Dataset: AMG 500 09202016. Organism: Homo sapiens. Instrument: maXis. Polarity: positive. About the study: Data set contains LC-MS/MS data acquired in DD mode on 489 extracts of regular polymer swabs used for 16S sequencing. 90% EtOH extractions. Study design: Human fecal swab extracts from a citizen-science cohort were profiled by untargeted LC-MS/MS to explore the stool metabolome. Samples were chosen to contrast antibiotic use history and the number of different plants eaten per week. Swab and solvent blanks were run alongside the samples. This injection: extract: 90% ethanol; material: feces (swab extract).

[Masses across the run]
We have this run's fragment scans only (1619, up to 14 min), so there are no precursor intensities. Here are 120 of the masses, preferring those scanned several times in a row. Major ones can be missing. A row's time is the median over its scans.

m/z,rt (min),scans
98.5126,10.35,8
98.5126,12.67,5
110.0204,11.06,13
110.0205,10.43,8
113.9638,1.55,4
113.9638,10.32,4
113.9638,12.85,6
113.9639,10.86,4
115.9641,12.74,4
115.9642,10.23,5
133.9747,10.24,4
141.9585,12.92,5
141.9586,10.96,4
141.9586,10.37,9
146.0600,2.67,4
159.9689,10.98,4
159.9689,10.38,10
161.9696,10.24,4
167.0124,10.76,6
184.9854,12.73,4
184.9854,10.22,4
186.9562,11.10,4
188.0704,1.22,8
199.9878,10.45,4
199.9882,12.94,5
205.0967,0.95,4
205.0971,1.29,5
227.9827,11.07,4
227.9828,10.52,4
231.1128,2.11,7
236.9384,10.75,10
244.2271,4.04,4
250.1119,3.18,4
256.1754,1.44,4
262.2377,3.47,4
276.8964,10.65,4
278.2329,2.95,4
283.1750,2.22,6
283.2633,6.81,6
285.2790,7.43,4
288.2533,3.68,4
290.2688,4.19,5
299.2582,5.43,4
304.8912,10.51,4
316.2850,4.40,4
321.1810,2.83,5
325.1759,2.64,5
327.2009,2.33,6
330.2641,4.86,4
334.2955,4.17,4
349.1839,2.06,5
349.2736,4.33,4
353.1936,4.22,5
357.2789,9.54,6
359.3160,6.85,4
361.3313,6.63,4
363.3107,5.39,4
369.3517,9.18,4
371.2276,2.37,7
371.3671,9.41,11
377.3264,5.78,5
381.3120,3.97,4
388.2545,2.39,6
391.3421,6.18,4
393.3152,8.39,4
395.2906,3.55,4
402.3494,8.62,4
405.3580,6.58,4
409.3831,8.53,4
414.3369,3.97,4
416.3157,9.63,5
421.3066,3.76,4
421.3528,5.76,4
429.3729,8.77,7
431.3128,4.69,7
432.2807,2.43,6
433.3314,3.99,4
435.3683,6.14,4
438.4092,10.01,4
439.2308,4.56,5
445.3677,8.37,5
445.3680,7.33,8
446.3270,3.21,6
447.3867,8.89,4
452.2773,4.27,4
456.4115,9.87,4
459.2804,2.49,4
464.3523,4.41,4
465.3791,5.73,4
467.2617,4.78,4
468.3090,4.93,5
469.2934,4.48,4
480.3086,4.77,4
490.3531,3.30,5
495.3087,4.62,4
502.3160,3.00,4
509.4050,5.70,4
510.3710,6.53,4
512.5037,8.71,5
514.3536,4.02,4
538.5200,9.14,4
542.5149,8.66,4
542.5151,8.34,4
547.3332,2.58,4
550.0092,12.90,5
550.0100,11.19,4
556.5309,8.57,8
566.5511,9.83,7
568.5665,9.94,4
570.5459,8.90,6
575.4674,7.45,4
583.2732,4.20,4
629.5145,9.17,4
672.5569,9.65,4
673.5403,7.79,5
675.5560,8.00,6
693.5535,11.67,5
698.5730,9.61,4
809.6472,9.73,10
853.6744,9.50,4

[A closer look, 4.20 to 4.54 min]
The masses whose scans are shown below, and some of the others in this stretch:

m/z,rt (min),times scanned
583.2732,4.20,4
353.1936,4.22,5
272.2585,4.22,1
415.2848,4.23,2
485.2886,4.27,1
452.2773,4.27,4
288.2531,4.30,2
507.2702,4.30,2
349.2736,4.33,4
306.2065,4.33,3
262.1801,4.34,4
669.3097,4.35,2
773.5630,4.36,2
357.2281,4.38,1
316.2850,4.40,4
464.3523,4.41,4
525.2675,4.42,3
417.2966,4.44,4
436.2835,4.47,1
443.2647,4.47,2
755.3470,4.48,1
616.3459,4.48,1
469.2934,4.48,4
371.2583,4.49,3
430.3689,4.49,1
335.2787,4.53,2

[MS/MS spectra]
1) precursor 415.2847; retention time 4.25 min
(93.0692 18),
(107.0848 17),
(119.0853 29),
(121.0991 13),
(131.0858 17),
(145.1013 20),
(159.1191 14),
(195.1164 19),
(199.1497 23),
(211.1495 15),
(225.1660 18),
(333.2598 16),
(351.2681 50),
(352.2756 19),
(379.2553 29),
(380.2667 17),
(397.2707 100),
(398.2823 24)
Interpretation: Precursor loses CH2O2 + H2O to 351.2681. By mass alone: 145.1013 C11H13+, 131.0858 C10H11+, 119.0853 C9H11+. No confident formula. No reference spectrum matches.

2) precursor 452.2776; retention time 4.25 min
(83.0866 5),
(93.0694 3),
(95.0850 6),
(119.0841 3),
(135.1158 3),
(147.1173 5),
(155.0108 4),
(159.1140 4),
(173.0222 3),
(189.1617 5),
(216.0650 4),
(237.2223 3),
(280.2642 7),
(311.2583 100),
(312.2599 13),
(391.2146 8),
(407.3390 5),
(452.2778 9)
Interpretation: Level 3: LPE 16:1 | C21H42NO7P | [M+H]+.
Annotated peaks: 95.0850 = C7H11+ | 147.1173 = C11H15+ | 155.0108 = C3H8O5P+ | 280.2642 = C18H34NO+ (C3H9O6P lost) | 311.2583 = C19H35O3+ (C2H8NO4P lost) | 452.2778 = C21H43NO7P+ (precursor)

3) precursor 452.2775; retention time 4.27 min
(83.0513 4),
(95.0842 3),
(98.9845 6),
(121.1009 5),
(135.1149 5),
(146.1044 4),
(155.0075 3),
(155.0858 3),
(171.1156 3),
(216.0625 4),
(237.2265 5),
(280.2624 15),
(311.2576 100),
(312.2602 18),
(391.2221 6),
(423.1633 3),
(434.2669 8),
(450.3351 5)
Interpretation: Level 3: LPE 16:1 | C21H42NO7P | [M+H]+.
Annotated peaks: 98.9845 = H4O4P+ | 121.1009 = C9H13+ | 280.2624 = C18H34NO+ (C3H9O6P lost) | 311.2576 = C19H35O3+ (C2H8NO4P lost) | 434.2669 = C21H41NO6P+ (H2O lost)

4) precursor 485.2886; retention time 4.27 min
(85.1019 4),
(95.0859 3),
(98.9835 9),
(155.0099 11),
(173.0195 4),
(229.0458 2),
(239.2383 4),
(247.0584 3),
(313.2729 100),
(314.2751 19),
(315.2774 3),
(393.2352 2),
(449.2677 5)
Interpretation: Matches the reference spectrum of LPG 16:0: C22H45O9P, ion [M+H]+. Class: lysophosphatidylglycerol.
Annotated peaks: 155.0099 = C3H8O5P+ | 247.0584 = C6H16O8P+ | 313.2729 = C19H37O3+ (C3H9O6P lost) | 449.2677 = C22H42O7P+ (2 H2O lost)

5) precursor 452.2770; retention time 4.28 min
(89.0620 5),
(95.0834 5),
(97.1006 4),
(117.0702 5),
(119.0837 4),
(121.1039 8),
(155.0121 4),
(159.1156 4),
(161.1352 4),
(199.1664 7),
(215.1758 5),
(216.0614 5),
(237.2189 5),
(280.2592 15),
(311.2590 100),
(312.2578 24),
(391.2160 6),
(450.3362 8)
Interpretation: [M+H]+ of LPE 16:1, C21H42NO7P (rule-based lipid annotation). The chain is known only by its carbons and double bonds.
Annotated peaks: 117.0702 = C9H9+ | 311.2590 = C19H35O3+ (C2H8NO4P lost)

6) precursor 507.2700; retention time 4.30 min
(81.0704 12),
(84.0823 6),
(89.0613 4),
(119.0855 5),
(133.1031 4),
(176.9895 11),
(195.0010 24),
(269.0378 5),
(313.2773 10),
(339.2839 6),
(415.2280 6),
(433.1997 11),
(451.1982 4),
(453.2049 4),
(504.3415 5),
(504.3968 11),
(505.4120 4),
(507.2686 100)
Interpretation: Comes out with scan 4, and the two masses fit one molecule, C22H45O9P, as [M+H]+ there and [M+Na]+ here. From this scan alone: By mass alone: 119.0855 C9H11+, 81.0704 C6H9+. No confident formula. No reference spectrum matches.

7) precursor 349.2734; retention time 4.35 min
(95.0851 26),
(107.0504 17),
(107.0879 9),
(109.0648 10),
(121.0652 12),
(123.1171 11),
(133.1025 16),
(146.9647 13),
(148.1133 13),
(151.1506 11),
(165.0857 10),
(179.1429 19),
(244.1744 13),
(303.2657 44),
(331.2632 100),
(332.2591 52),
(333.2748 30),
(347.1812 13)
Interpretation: The ion is C22H37O3+.

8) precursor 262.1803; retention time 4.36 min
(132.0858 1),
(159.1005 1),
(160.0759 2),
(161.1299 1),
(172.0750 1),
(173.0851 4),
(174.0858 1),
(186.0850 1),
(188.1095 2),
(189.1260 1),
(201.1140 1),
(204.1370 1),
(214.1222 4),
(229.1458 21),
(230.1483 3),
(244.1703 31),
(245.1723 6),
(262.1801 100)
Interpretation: C16H24NO2+; most likely C16H23NO2 as [M+H]+. No structure assigned. A better scan would help confirm this. Estimated probability 0.79.
Annotated peaks: 160.0759 = C10H10NO+ (C6H14O lost) | 214.1222 = C14H16NO+ | 229.1458 = C15H19NO+• | 244.1703 = C16H22NO+ (H2O lost) | 262.1801 = C16H24NO2+ (precursor)

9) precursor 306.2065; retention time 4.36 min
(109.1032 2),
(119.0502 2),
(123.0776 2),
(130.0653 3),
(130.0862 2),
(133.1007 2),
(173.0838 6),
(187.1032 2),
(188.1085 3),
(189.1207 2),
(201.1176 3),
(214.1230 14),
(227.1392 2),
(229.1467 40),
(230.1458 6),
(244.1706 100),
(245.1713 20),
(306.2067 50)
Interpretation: C18H28NO3+; most likely C18H27NO3 as [M+H]+. No structure assigned.

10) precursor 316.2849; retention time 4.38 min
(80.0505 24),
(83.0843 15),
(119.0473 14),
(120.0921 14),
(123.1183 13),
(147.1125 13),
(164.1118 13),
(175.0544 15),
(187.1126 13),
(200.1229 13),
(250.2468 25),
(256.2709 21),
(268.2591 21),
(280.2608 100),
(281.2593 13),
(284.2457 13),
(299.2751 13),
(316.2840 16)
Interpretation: Best ion formula, uncertain: C18H38NO3+. Some main peaks are unassigned, so the spectrum may be mixed.

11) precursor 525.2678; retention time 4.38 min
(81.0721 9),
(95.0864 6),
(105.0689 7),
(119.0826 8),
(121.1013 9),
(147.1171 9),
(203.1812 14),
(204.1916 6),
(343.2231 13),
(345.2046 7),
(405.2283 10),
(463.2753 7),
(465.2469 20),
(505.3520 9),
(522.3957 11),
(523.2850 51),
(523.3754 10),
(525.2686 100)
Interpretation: Best ion formula, uncertain: C25H42NaO10+. Another ion of the same compound would help confirm this.

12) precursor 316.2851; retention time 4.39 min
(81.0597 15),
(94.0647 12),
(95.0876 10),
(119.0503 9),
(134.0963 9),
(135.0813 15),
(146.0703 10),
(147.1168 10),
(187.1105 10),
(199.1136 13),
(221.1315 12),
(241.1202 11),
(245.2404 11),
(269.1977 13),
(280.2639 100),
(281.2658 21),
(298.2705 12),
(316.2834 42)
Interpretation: The ion is C18H38NO3+.

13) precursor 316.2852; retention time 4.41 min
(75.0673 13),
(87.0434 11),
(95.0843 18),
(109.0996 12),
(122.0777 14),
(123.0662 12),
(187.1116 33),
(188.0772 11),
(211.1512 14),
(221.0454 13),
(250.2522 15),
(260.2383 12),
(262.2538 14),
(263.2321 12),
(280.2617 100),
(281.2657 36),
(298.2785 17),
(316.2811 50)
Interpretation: Best ion formula, uncertain: C18H38NO3+.

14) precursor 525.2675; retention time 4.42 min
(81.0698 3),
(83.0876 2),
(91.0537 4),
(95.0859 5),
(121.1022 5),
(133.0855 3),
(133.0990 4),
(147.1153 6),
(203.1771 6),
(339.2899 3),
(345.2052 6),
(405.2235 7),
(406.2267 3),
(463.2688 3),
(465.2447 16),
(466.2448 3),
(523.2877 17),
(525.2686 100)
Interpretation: Best ion formula, uncertain: C25H42NaO10+. Another ion of the same compound would help confirm this. Estimated probability 0.61.
Annotated peaks: 81.0698 = C6H9+ | 91.0537 = C7H7+ | 95.0859 = C7H11+ | 133.0855 = C6H13O3+ | 339.2899 = C21H39O3+ (C4H3NaO7 lost) | 405.2235 = C21H34NaO6+ (C4H8O4 lost) | 465.2447 = C23H38NaO8+ (C2H4O2 lost) | 525.2686 = C25H42NaO10+ (precursor)

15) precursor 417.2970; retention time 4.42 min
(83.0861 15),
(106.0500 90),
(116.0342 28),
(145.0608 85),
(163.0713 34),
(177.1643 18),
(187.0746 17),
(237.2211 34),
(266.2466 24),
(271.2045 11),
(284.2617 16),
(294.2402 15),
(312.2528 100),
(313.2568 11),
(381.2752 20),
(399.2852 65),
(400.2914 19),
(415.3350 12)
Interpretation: C21H41N2O6+; most likely C21H40N2O6 as [M+H]+. No structure assigned. Estimated probability 0.96. Likely class: Carboxylic acids and derivatives.
Annotated peaks: 83.0861 = C6H11+ | 106.0500 = C3H8NO3+ | 116.0342 = C4H6NO3+ | 145.0608 = C5H9N2O3+ | 163.0713 = C5H11N2O4+ | 177.1643 = C13H21+ | 187.0746 = C12H11O2+ | 237.2211 = C16H29O+ (C5H12N2O5 lost) | 312.2528 = C18H34NO3+ (C3H7NO3 lost) | 381.2752 = C21H37N2O4+ (2 H2O lost) | 399.2852 = C21H39N2O5+ (H2O lost)
Possible structures for C21H40N2O6 [M+H]+ (probability): CCCCCCCCCCCCCC(O)CC(=O)NCC(=O)NC(CO)C(=O)O (in silico): 0.15 | CC(C)CCCCCCCCCCC(O)CC(=O)NCC(=O)NC(CO)C(=O)O (in silico): 0.06 | none of these: 0.79

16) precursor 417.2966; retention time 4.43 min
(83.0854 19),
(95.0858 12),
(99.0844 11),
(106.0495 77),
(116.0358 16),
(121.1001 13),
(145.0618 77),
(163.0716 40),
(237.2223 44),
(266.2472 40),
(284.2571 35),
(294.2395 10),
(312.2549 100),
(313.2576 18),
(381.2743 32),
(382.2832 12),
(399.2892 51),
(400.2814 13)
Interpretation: The ion is C21H41N2O6+. A better scan would help confirm this.

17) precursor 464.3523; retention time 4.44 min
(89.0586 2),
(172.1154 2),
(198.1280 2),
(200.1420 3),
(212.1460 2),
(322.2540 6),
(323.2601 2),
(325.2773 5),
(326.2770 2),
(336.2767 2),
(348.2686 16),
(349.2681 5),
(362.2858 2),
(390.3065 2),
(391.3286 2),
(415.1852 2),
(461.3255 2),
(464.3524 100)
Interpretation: No confident formula. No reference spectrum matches.

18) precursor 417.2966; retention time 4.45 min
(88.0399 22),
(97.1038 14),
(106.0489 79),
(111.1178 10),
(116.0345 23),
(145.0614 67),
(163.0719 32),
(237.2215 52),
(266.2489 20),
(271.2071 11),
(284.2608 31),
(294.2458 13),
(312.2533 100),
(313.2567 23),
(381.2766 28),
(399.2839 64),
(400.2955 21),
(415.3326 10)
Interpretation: C21H41N2O6+; most likely C21H40N2O6 as [M+H]+. No structure assigned. Estimated probability 0.95. Likely class: Carboxylic acids and derivatives.
Annotated peaks: 88.0399 = C3H6NO2+ | 106.0489 = C3H8NO3+ | 111.1178 = C8H15+ | 116.0345 = C4H6NO3+ | 145.0614 = C5H9N2O3+ | 163.0719 = C5H11N2O4+ | 237.2215 = C16H29O+ (C5H12N2O5 lost) | 312.2533 = C18H34NO3+ (C3H7NO3 lost) | 399.2839 = C21H39N2O5+ (H2O lost)
Possible structures for C21H40N2O6 [M+H]+ (probability): CCCCCCCCCCCCCC(O)CC(=O)NCC(=O)NC(CO)C(=O)O (in silico): 0.20 | CC(C)CCCCCCCCCCC(O)CC(=O)NCC(=O)NC(CO)C(=O)O (in silico): 0.04 | none of these: 0.76

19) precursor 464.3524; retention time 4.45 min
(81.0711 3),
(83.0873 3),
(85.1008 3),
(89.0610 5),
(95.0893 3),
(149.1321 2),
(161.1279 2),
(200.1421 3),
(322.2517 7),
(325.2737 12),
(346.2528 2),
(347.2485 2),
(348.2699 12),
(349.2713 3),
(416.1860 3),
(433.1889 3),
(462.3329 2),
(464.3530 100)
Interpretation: By mass alone: 149.1321 C11H17+, 85.1008 C6H13+. No confident formula. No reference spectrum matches.

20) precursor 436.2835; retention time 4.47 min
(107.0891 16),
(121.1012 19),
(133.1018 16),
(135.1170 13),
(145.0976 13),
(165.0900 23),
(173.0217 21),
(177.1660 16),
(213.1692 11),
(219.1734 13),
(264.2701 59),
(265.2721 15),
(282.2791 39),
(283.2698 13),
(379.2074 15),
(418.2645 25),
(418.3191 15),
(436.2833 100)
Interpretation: By mass alone: 145.0976 C6H13N2O2+, 135.1170 C10H15+, 121.1012 C9H13+. No confident formula. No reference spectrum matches.

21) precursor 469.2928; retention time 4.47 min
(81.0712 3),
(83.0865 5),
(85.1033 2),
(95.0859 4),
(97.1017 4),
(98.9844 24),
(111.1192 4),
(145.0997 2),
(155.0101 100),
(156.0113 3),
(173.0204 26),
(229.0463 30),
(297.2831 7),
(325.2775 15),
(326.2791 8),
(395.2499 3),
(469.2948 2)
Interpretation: Lipid LPG O-16:1 (C22H45O8P, [M+H]+); chains and positions are not fixed. Estimated probability 0.92.
Annotated peaks: 98.9844 = H4O4P+ | 155.0101 = C3H8O5P+ | 173.0204 = C3H10O6P+ | 229.0463 = C6H14O7P+ | 469.2948 = C22H46O8P+ (precursor)

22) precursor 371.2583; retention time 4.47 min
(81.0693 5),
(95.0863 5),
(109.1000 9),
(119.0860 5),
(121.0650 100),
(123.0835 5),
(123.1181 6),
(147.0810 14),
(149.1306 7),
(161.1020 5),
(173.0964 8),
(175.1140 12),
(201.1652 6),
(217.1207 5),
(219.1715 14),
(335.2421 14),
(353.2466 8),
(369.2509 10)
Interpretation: The ion is C24H35O3+. Estimated probability 0.99.
Annotated peaks: 81.0693 = C6H9+ | 95.0863 = C7H11+ | 119.0860 = C9H11+ | 121.0650 = C8H9O+ | 147.0810 = C10H11O+ | 173.0964 = C12H13O+ (C12H22O2 lost) | 353.2466 = C24H33O2+ (H2O lost)

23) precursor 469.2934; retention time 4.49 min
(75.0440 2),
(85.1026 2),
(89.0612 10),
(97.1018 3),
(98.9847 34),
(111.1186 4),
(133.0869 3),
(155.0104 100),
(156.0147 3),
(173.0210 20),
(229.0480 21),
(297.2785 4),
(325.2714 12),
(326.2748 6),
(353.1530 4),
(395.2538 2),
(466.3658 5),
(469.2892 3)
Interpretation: Lipid LPG O-16:1 (C22H45O8P, [M+H]+); chains and positions are not fixed. Estimated probability 0.90.
Annotated peaks: 98.9847 = H4O4P+ | 155.0104 = C3H8O5P+ | 173.0210 = C3H10O6P+ | 229.0480 = C6H14O7P+ | 297.2785 = C19H37O2+ (C3H9O6P lost) | 469.2892 = C22H46O8P+ (precursor)

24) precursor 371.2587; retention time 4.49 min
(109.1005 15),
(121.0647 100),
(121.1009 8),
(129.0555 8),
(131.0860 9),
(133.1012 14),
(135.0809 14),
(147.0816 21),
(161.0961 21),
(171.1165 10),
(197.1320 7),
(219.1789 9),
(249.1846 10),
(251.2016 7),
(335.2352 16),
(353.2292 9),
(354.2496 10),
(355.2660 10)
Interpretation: Best ion formula, uncertain: C24H35O3+. Estimated probability 0.89.
Annotated peaks: 109.1005 = C8H13+ | 121.0647 = C8H9O+ | 121.1009 = C9H13+ | 129.0555 = C6H9O3+ | 131.0860 = C10H11+ | 133.1012 = C10H13+ | 135.0809 = C9H11O+ | 161.0961 = C11H13O+ | 171.1165 = C13H15+ | 197.1320 = C15H17+ (C9H18O3 lost) | 249.1846 = C16H25O2+ (C8H10O lost)

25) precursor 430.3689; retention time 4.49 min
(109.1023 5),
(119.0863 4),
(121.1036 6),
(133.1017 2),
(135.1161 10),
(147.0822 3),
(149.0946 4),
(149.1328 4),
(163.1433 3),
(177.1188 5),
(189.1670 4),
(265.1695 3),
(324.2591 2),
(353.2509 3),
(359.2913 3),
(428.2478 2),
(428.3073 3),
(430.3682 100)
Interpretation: Best ion formula, uncertain: C28H48NO2+.

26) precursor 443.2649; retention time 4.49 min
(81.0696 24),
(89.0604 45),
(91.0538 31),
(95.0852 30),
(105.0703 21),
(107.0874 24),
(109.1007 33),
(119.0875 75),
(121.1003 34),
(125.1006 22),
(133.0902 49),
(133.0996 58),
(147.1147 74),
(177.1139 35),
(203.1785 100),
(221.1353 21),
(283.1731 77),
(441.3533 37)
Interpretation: Best ion formula, uncertain: C23H39O8+. Some main peaks are unassigned, so the spectrum may be mixed.

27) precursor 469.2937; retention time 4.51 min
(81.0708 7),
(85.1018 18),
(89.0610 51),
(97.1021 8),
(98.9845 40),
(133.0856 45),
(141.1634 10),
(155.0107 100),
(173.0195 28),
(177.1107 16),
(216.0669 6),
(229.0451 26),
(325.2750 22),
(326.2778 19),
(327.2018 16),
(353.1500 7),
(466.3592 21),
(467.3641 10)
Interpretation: By mass alone: 141.1634 C10H21+, 133.0856 C6H13O3+. No confident formula. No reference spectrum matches.

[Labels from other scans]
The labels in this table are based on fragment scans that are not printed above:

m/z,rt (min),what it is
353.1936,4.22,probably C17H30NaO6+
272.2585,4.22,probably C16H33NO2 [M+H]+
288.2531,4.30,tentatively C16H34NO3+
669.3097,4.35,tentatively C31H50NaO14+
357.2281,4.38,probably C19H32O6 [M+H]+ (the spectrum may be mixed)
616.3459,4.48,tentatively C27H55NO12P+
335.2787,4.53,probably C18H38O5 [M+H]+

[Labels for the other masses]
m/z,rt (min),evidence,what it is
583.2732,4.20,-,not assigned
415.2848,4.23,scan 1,not assigned
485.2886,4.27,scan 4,"putatively LPG 16:0, C22H45O9P [M+H]+"
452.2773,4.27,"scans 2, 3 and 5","LPE 16:1, C21H42NO7P [M+H]+"
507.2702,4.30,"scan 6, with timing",probably [M+Na]+ of the molecule that gives 485.2886 (putatively LPG 16:0)
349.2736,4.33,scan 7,probably C22H37O3+
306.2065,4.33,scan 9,probably C18H27NO3 [M+H]+
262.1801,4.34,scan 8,probably C16H23NO2 [M+H]+
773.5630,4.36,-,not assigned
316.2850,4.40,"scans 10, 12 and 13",tentatively C18H38NO3+ (the spectrum may be mixed)
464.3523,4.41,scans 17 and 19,not assigned
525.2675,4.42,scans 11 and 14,tentatively C25H42NaO10+
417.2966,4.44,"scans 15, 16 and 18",probably C21H40N2O6 [M+H]+
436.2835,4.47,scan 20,not assigned
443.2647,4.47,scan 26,tentatively C23H39O8+ (the spectrum may be mixed)
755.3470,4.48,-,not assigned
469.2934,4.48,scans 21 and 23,"LPG O-16:1, C22H45O8P [M+H]+"
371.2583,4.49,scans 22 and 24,C24H35O3+
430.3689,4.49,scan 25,tentatively C28H48NO2+

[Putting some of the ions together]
- At 4.27 min, 2 masses probably come from one molecule, putatively LPG 16:0 (C22H45O9P): 485.2886 [M+H]+ and 507.2702 [M+Na]+.